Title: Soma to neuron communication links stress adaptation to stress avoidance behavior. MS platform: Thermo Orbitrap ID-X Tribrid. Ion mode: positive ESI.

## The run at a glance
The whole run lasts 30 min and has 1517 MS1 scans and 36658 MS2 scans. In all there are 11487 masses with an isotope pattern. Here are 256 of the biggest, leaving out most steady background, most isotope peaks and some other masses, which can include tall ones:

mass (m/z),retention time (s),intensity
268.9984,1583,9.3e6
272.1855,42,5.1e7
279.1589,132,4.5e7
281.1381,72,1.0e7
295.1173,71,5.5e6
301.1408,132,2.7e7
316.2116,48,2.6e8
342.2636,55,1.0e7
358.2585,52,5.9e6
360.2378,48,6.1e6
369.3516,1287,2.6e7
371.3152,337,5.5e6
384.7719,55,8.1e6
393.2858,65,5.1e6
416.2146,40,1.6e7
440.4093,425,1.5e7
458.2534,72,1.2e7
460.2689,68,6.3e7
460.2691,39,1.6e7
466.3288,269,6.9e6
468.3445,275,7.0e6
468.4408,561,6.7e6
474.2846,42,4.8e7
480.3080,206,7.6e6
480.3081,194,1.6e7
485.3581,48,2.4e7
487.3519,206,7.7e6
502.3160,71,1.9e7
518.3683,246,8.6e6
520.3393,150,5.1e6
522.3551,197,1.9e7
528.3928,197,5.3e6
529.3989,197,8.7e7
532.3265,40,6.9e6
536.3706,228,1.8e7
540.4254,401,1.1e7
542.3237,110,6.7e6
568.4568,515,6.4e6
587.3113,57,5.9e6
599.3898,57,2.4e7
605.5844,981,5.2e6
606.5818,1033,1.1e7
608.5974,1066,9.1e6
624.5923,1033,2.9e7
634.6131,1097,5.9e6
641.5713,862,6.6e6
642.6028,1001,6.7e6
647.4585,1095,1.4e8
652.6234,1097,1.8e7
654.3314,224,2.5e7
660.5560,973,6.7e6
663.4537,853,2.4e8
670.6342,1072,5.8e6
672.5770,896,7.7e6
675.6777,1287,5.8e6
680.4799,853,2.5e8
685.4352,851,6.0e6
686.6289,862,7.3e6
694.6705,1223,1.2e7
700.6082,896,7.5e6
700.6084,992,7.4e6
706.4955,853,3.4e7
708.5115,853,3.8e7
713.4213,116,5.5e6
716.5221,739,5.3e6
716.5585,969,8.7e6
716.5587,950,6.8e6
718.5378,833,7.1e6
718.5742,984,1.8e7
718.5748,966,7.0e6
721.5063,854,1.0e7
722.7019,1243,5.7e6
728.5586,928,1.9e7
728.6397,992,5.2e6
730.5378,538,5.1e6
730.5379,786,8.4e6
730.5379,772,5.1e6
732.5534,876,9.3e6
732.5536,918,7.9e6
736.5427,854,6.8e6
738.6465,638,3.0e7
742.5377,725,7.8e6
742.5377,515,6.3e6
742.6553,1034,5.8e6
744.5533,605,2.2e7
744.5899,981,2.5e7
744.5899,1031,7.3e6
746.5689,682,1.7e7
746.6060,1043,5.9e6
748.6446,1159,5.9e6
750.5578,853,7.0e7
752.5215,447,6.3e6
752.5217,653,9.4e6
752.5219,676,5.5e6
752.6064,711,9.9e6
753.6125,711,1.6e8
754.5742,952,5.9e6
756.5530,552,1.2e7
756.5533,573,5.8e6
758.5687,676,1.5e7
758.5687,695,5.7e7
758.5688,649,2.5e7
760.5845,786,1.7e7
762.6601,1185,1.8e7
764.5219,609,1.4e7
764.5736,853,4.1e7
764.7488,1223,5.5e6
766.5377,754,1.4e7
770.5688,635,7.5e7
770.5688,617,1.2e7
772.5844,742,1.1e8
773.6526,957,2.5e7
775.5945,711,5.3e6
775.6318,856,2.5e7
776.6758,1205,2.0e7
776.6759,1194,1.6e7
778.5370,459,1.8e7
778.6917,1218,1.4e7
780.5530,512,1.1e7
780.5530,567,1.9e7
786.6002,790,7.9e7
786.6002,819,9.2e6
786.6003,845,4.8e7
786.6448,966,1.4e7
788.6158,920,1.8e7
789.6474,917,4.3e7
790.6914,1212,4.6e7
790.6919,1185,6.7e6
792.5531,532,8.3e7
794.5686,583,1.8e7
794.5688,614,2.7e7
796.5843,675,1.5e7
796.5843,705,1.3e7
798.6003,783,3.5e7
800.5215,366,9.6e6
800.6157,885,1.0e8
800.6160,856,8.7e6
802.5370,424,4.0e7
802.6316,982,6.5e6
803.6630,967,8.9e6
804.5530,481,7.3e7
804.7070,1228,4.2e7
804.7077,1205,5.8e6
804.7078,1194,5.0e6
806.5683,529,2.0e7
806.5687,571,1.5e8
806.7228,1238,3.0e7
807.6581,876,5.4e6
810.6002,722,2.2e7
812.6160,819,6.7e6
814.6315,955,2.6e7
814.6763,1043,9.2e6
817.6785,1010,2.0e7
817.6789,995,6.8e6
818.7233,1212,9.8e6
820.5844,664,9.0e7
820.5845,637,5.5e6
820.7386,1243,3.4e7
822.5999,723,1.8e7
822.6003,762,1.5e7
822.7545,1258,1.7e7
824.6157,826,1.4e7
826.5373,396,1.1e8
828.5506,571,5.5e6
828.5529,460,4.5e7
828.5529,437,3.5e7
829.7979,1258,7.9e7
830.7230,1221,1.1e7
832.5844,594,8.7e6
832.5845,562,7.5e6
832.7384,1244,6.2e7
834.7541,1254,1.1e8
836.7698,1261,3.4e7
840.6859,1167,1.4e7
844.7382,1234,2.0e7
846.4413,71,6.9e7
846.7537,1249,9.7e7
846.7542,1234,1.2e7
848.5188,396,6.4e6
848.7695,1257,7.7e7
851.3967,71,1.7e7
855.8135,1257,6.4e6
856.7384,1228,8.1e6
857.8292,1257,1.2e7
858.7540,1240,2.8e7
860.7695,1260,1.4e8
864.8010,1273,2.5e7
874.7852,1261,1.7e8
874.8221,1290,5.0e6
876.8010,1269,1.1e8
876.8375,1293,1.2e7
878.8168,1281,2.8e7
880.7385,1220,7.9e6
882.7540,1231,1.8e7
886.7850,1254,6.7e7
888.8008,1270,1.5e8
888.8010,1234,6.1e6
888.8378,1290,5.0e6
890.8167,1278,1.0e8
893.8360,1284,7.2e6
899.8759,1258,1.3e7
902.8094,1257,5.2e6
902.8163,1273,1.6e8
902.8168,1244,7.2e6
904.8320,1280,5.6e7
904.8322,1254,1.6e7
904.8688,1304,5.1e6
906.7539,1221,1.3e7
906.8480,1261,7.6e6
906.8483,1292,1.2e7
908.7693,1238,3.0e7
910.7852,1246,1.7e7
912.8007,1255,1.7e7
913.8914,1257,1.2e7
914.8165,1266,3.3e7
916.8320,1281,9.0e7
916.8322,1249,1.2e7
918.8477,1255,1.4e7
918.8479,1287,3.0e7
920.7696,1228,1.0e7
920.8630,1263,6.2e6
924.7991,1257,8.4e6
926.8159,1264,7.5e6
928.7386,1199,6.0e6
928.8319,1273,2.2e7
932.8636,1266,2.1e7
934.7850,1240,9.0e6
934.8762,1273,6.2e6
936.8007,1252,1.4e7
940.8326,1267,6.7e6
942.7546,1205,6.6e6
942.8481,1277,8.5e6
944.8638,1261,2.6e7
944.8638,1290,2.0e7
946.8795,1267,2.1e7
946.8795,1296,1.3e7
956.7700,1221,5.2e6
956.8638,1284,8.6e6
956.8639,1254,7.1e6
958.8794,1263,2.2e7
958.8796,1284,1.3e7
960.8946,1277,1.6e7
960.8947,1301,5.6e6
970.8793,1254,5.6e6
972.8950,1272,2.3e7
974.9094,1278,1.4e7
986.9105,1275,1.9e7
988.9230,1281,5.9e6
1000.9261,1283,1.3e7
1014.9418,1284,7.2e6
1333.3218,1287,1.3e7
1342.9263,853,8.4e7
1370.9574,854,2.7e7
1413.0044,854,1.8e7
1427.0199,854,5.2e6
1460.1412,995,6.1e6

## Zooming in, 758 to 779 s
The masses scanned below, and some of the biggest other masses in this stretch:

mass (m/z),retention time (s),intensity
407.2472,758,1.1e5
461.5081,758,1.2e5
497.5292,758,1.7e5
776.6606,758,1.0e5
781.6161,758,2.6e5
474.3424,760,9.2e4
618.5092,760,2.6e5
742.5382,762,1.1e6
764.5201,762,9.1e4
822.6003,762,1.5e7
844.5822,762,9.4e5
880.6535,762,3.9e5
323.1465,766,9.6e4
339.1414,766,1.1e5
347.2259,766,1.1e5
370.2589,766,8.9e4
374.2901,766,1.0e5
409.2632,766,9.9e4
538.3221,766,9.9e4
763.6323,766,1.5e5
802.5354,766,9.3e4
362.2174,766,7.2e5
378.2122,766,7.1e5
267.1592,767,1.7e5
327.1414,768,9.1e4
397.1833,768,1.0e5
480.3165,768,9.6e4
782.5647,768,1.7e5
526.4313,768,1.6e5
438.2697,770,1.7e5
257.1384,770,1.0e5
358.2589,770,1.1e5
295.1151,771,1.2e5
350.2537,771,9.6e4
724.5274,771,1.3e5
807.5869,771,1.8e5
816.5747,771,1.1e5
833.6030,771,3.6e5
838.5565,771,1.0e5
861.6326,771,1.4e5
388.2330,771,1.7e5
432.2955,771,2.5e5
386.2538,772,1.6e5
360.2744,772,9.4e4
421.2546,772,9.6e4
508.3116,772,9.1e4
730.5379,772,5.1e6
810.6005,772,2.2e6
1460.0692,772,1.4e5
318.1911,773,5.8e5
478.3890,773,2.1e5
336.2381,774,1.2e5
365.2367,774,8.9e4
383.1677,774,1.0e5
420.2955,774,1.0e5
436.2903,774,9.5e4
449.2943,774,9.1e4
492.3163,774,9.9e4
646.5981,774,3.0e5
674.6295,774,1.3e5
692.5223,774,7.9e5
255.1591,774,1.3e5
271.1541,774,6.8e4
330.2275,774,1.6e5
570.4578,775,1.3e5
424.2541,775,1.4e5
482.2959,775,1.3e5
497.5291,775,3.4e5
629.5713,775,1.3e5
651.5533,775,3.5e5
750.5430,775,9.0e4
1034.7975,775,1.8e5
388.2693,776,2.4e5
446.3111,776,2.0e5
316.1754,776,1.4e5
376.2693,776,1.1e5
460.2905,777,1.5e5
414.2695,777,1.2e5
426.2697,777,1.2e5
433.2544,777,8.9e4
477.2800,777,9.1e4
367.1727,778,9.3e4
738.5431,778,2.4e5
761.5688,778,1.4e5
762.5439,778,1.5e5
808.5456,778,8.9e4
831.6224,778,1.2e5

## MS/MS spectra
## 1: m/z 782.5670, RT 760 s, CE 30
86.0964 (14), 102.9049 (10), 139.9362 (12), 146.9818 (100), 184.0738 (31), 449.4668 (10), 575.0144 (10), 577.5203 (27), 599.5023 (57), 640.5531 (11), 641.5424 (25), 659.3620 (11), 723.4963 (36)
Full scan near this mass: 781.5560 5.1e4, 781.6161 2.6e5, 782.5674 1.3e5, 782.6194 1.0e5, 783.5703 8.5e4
The ion is C42H82NNaO8P+. Confidence 0.97. Likely class: Glycerophospholipids.

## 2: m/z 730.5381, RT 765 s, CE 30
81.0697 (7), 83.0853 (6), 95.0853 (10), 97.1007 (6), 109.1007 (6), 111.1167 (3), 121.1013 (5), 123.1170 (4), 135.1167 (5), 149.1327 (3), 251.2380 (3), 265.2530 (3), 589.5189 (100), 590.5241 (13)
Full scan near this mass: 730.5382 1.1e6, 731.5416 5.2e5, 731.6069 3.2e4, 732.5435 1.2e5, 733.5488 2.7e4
phosphatidylethanolamine; PE 35:2; C40H76NO8P; [M+H]+. Sum composition; the individual chains are not resolved.

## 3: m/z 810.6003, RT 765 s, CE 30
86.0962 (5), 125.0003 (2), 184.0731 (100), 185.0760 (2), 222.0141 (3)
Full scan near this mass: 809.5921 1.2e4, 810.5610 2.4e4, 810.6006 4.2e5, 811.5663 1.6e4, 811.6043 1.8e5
Lipid: PC 38:4 (C46H84NO8P, [M+H]+). Only the total of carbons and double bonds is known.

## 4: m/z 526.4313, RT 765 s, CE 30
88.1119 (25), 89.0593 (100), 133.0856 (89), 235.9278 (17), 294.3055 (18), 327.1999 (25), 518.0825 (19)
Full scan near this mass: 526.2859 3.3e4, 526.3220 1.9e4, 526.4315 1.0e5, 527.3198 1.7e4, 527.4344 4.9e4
The ion is C27H60NO8+. Confidence 0.98. Likely class: Organooxygen compounds.

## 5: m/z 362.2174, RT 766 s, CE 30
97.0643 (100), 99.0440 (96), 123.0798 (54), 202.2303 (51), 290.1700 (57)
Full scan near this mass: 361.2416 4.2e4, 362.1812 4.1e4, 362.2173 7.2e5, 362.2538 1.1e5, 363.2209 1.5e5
Best ion formula, uncertain: C17H32NO7+. This scan alone may not settle the call. Confidence 0.83.

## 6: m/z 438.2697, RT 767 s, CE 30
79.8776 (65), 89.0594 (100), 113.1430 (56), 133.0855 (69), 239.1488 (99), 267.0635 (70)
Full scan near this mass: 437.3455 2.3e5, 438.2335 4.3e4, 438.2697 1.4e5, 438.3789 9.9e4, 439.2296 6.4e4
Best ion formula, uncertain: C20H40NO9+. This spectrum alone may not be enough to confirm it. Confidence 0.79. The spectrum may be mixed.

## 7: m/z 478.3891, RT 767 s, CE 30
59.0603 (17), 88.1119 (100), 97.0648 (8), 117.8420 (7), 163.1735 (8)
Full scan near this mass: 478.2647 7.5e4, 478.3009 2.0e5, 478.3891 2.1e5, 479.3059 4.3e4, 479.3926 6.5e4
Best ion formula, uncertain: C29H52NO4+. Confidence 0.76. The spectrum may be mixed.

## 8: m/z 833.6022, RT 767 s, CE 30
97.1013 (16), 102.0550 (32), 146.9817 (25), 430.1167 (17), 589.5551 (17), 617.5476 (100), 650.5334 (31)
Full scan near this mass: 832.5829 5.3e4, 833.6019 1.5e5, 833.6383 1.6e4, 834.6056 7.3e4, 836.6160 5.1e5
Fragments with one fitting formula: 102.0550 C4H8NO2+, 97.1013 C7H13+. No formula scored well. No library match.

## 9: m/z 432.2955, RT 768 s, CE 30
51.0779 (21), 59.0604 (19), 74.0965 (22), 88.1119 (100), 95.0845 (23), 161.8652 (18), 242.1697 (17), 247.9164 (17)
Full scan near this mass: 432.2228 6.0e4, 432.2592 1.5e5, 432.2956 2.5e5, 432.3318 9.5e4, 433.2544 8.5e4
Best ion formula, uncertain: C22H42NO7+. This scan alone may not settle the call. Confidence 0.71. The spectrum may be mixed.

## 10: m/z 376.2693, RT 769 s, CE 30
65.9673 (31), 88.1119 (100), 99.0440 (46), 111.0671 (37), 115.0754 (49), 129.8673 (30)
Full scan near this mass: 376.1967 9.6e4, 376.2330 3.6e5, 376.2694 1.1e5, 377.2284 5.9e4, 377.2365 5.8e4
Best ion formula, uncertain: C19H38NO6+. Confidence 0.69. The spectrum may be mixed.

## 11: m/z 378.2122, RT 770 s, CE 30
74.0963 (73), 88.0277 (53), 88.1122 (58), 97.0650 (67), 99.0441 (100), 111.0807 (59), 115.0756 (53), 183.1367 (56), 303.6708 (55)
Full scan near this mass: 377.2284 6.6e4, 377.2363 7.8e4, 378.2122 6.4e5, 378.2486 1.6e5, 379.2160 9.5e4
Best ion formula, uncertain: C17H32NO8+. This scan alone may not settle the call. Confidence 0.89.

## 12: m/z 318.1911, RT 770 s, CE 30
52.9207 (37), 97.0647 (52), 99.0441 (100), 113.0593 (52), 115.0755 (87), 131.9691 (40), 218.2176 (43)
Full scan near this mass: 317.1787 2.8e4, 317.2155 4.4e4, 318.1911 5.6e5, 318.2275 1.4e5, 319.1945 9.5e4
Ion C15H28NO6+, likely [M+NH4]+ of C15H24O6; structure open. This scan alone may not settle the call. Confidence 0.87.

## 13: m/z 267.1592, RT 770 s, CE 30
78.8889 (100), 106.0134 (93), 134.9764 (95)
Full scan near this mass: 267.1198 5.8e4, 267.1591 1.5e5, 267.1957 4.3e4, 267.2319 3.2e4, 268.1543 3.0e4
The ion is C15H23O4+. This scan alone may not settle the call. Much of the strong signal is not assigned to this ion.

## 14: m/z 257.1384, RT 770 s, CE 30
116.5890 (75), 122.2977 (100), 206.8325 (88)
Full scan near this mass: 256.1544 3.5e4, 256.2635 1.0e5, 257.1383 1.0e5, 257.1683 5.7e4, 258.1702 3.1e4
Best ion formula, uncertain: C13H21O5+. This ion alone may not settle the call. The spectrum may be mixed.

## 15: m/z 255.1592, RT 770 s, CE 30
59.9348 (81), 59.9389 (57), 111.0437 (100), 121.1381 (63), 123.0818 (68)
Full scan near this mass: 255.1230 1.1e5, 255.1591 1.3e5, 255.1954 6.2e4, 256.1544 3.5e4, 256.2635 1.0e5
Best ion formula, uncertain: C14H23O4+. This scan alone may not settle the call. Much of the strong signal is not assigned to this ion. The spectrum may be mixed.

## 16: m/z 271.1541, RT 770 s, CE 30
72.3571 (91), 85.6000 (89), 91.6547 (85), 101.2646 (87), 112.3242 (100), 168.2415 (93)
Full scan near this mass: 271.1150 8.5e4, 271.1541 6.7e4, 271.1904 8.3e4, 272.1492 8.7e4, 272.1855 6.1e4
Best ion formula, uncertain: C14H23O5+. This ion alone may not settle the call. Much of the strong signal is not assigned to this ion. The spectrum may be mixed.

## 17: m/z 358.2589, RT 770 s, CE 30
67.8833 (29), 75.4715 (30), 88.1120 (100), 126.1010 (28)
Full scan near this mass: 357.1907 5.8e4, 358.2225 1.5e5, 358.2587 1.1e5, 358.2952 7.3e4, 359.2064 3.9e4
Best ion formula, uncertain: C19H36NO5+. This scan alone may not settle the call. Confidence 0.83. The spectrum may be mixed.

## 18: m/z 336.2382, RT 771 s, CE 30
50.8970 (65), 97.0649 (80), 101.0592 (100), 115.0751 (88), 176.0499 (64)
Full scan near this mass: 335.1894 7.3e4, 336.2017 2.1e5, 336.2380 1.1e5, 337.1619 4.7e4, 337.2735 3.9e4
Best ion formula, uncertain: C16H34NO6+. Confidence 0.54. The spectrum may be mixed.

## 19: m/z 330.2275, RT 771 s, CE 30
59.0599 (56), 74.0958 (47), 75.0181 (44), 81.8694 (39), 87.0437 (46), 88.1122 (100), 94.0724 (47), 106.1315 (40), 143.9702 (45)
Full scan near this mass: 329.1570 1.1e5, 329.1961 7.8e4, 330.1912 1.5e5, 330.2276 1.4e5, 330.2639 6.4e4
Best ion formula, uncertain: C17H32NO5+. Much of the strong signal is not assigned to this ion. The spectrum may be mixed.

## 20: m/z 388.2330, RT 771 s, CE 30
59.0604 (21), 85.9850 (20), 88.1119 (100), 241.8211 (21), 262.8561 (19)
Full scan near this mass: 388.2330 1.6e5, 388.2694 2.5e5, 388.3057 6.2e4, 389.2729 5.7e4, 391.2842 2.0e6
Fragments with one fitting formula: 88.1119 C5H14N+, 59.0604 C2H7N2+. No formula scored well. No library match. The spectrum may be mixed.

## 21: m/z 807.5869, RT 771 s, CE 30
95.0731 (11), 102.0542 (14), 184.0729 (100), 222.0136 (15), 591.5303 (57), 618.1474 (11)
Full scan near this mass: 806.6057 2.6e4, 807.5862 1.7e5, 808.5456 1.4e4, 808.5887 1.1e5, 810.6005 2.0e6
Tentatively the lipid PC 34:2;O2 (C42H80NO10P, [M+NH4]+). This scan alone may not settle the call. Confidence 0.67.

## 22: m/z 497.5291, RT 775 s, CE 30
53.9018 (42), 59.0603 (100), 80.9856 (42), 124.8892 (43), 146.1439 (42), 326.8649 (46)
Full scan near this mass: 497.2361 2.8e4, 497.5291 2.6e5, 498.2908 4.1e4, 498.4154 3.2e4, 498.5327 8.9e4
Likely inorganic or metal-containing ion. Confidence 0.65.

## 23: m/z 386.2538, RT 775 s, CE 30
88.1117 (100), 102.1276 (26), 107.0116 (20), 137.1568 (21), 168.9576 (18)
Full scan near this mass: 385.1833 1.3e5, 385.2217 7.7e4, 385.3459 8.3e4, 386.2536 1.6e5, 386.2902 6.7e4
Best ion formula, uncertain: C20H36NO6+. This scan alone may not settle the call. Confidence 0.71. The spectrum may be mixed.

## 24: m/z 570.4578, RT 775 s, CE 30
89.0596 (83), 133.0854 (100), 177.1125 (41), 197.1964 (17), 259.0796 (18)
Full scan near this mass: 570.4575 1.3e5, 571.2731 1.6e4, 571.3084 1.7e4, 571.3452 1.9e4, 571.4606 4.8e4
Ion C29H64NO9+, likely [M+NH4]+ of C29H60O9; structure open. Confidence 0.86. Likely class: Organooxygen compounds. This scan alone may not settle the call.
Structure candidates for C29H60O9 [M+NH4]+, most likely first: CCCCCCCCCCCCCOCCOCCOCCOCCOCCOCCOCCOCCO 0.29 | CC(C)CCCCCCCCCCOCCOCCOCCOCCOCCOCCOCCOCCO 0.04 | CCCCCCCCCCCCOCC(C)OCCOCCOCCOCCOCCOCCOCCO 0.03 | not listed 0.64

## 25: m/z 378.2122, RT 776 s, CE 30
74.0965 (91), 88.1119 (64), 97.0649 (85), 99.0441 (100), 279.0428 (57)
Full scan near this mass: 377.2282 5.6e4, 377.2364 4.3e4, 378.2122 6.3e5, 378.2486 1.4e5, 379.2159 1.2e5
The ion is C17H32NO8+. This scan alone may not settle the call. Confidence 0.96.

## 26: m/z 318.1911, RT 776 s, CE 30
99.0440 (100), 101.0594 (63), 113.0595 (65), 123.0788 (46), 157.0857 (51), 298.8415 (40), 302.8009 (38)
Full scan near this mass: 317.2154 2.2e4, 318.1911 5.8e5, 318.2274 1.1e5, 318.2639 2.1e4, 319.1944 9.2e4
Best ion formula, uncertain: C15H28NO6+. Confidence 0.87.

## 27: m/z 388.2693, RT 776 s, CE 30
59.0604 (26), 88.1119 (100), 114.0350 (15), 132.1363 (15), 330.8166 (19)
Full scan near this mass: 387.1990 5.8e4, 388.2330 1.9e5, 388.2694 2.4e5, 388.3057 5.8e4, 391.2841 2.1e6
Best ion formula, uncertain: C20H38NO6+. This ion alone may not settle the call. Confidence 0.80. The spectrum may be mixed.

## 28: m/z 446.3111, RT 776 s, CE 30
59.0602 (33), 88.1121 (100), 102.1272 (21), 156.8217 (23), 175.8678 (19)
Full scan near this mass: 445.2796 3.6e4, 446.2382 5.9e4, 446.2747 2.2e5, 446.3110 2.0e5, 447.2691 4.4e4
Fragments with one fitting formula: 102.1272 C6H16N+, 88.1121 C5H14N+, 59.0602 C2H7N2+. No formula scored well. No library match. The spectrum may be mixed.

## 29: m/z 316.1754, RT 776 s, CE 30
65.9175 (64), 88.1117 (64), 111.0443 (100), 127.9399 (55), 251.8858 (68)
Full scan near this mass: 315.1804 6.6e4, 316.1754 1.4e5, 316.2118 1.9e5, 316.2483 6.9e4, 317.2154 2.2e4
Best ion formula, uncertain: C15H26NO6+. This scan alone may not settle the call. The spectrum may be mixed.

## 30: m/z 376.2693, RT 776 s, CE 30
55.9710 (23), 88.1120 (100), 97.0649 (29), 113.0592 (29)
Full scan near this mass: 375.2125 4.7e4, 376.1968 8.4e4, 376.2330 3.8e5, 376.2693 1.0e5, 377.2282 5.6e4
Best ion formula, uncertain: C19H38NO6+. Confidence 0.64. The spectrum may be mixed.

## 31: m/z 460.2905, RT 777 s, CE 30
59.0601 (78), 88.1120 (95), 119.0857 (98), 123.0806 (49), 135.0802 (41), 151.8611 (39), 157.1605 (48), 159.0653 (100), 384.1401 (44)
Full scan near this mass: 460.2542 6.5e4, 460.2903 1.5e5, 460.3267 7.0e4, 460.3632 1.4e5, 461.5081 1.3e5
Best ion formula, uncertain: C23H42NO8+. This spectrum alone may not be enough to confirm it. Confidence 0.73. The spectrum may be mixed.

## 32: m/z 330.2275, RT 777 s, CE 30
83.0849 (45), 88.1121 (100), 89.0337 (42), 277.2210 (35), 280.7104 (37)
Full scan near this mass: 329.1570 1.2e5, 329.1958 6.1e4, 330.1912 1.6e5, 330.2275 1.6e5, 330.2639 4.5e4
Best ion formula, uncertain: C17H32NO5+. Confidence 0.72. The spectrum may be mixed.

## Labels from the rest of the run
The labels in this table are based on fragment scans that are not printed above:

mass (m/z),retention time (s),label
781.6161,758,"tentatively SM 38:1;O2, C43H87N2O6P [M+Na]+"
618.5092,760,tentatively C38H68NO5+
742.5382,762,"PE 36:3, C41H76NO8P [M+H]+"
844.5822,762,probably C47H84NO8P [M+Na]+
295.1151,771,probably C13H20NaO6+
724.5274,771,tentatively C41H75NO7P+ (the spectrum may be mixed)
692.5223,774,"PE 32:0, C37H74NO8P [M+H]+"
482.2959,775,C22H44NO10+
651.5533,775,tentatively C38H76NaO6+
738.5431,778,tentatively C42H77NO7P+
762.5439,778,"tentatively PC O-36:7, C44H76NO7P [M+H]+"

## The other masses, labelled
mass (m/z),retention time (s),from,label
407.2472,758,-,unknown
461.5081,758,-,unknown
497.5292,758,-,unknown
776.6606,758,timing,probably [M+NH4]+ of the molecule that gives 781.6161 (tentatively SM 38:1;O2)
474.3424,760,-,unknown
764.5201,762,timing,probably [M+Na]+ of the molecule that gives 742.5382 (PE 36:3)
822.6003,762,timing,probably [M+H]+ of the molecule that gives 844.5822 (C47H84NO8P)
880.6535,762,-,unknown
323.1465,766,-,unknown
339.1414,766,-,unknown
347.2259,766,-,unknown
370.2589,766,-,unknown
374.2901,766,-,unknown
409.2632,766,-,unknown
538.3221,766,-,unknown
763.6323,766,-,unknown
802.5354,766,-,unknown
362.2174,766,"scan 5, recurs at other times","tentatively C17H32NO7+ (perhaps background, or a peak's tail)"
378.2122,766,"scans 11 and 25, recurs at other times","tentatively C17H32NO8+ (perhaps background, or a peak's tail)"
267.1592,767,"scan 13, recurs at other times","probably C15H23O4+ (the spectrum may be mixed) (perhaps background, or a peak's tail)"
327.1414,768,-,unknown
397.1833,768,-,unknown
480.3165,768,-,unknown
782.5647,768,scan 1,C42H82NNaO8P+
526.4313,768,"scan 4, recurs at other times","C27H60NO8+ (perhaps background, or a peak's tail)"
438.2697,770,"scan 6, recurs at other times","tentatively C20H40NO9+ (the spectrum may be mixed) (perhaps background, or a peak's tail)"
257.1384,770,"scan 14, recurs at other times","tentatively C13H21O5+ (the spectrum may be mixed) (perhaps background, or a peak's tail)"
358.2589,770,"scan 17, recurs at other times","tentatively C19H36NO5+ (the spectrum may be mixed) (perhaps background, or a peak's tail)"
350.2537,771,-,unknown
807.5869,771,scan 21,"tentatively PC 34:2;O2, C42H80NO10P [M+NH4]+"
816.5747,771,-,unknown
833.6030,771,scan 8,unknown
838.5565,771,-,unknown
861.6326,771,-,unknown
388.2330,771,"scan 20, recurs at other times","unknown (perhaps background, or a peak's tail)"
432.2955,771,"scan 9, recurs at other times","tentatively C22H42NO7+ (the spectrum may be mixed) (perhaps background, or a peak's tail)"
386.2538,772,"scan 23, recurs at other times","tentatively C20H36NO6+ (the spectrum may be mixed) (perhaps background, or a peak's tail)"
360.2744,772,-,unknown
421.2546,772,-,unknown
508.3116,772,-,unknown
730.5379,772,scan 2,"PE 35:2, C40H76NO8P [M+H]+"
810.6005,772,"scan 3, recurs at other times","PC 38:4, C46H84NO8P [M+H]+ (perhaps background, or a peak's tail)"
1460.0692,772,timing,probably [2M+H]+ of the molecule that gives 730.5379 (PE 35:2)
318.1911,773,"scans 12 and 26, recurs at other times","probably C15H24O6 [M+NH4]+ (perhaps background, or a peak's tail)"
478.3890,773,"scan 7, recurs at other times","tentatively C29H52NO4+ (the spectrum may be mixed) (perhaps background, or a peak's tail)"
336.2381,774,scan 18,tentatively C16H34NO6+ (the spectrum may be mixed)
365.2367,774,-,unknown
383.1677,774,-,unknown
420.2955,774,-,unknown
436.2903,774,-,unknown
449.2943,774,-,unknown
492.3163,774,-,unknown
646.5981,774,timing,probably [M+NH4]+ of the molecule that gives 651.5533 (tentatively C38H76O6)
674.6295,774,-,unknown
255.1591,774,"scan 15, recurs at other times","tentatively C14H23O4+ (the spectrum may be mixed) (perhaps background, or a peak's tail)"
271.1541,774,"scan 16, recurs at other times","tentatively C14H23O5+ (the spectrum may be mixed) (perhaps background, or a peak's tail)"
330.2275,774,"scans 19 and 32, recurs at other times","tentatively C17H32NO5+ (the spectrum may be mixed) (perhaps background, or a peak's tail)"
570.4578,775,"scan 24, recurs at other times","probably C29H60O9 [M+NH4]+ (perhaps background, or a peak's tail)"
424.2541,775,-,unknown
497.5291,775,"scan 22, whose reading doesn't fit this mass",unknown
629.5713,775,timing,probably [M+H]+ of the molecule that gives 651.5533 (tentatively C38H76O6)
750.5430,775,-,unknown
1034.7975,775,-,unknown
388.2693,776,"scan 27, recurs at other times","tentatively C20H38NO6+ (the spectrum may be mixed) (perhaps background, or a peak's tail)"
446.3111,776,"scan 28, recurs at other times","unknown (perhaps background, or a peak's tail)"
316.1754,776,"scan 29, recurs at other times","tentatively C15H26NO6+ (the spectrum may be mixed) (perhaps background, or a peak's tail)"
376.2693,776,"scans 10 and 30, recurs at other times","tentatively C19H38NO6+ (the spectrum may be mixed) (perhaps background, or a peak's tail)"
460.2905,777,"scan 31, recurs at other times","tentatively C23H42NO8+ (the spectrum may be mixed) (perhaps background, or a peak's tail)"
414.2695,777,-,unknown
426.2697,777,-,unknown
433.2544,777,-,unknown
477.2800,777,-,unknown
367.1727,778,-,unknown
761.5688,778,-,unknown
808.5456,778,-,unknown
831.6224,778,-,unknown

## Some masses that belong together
- At 758 s, 2 masses probably come from one molecule, tentatively SM 38:1;O2 (C43H87N2O6P): 781.6161 [M+Na]+ and 776.6606 [M+NH4]+.
- At 762 s, 2 masses probably come from one molecule, PE 36:3 (C41H76NO8P): 742.5382 [M+H]+ and 764.5201 [M+Na]+.
- At 762 s, 2 masses probably come from one molecule, C47H84NO8P: 844.5822 [M+Na]+ and 822.6003 [M+H]+.
- At 772 s, 2 masses probably come from one molecule, PE 35:2 (C40H76NO8P): 730.5379 [M+H]+ and 1460.0692 [2M+H]+.
- At 775 s, 3 masses probably come from one molecule, C38H76O6: 651.5533 [M+Na]+, 629.5713 [M+H]+ and 646.5981 [M+NH4]+.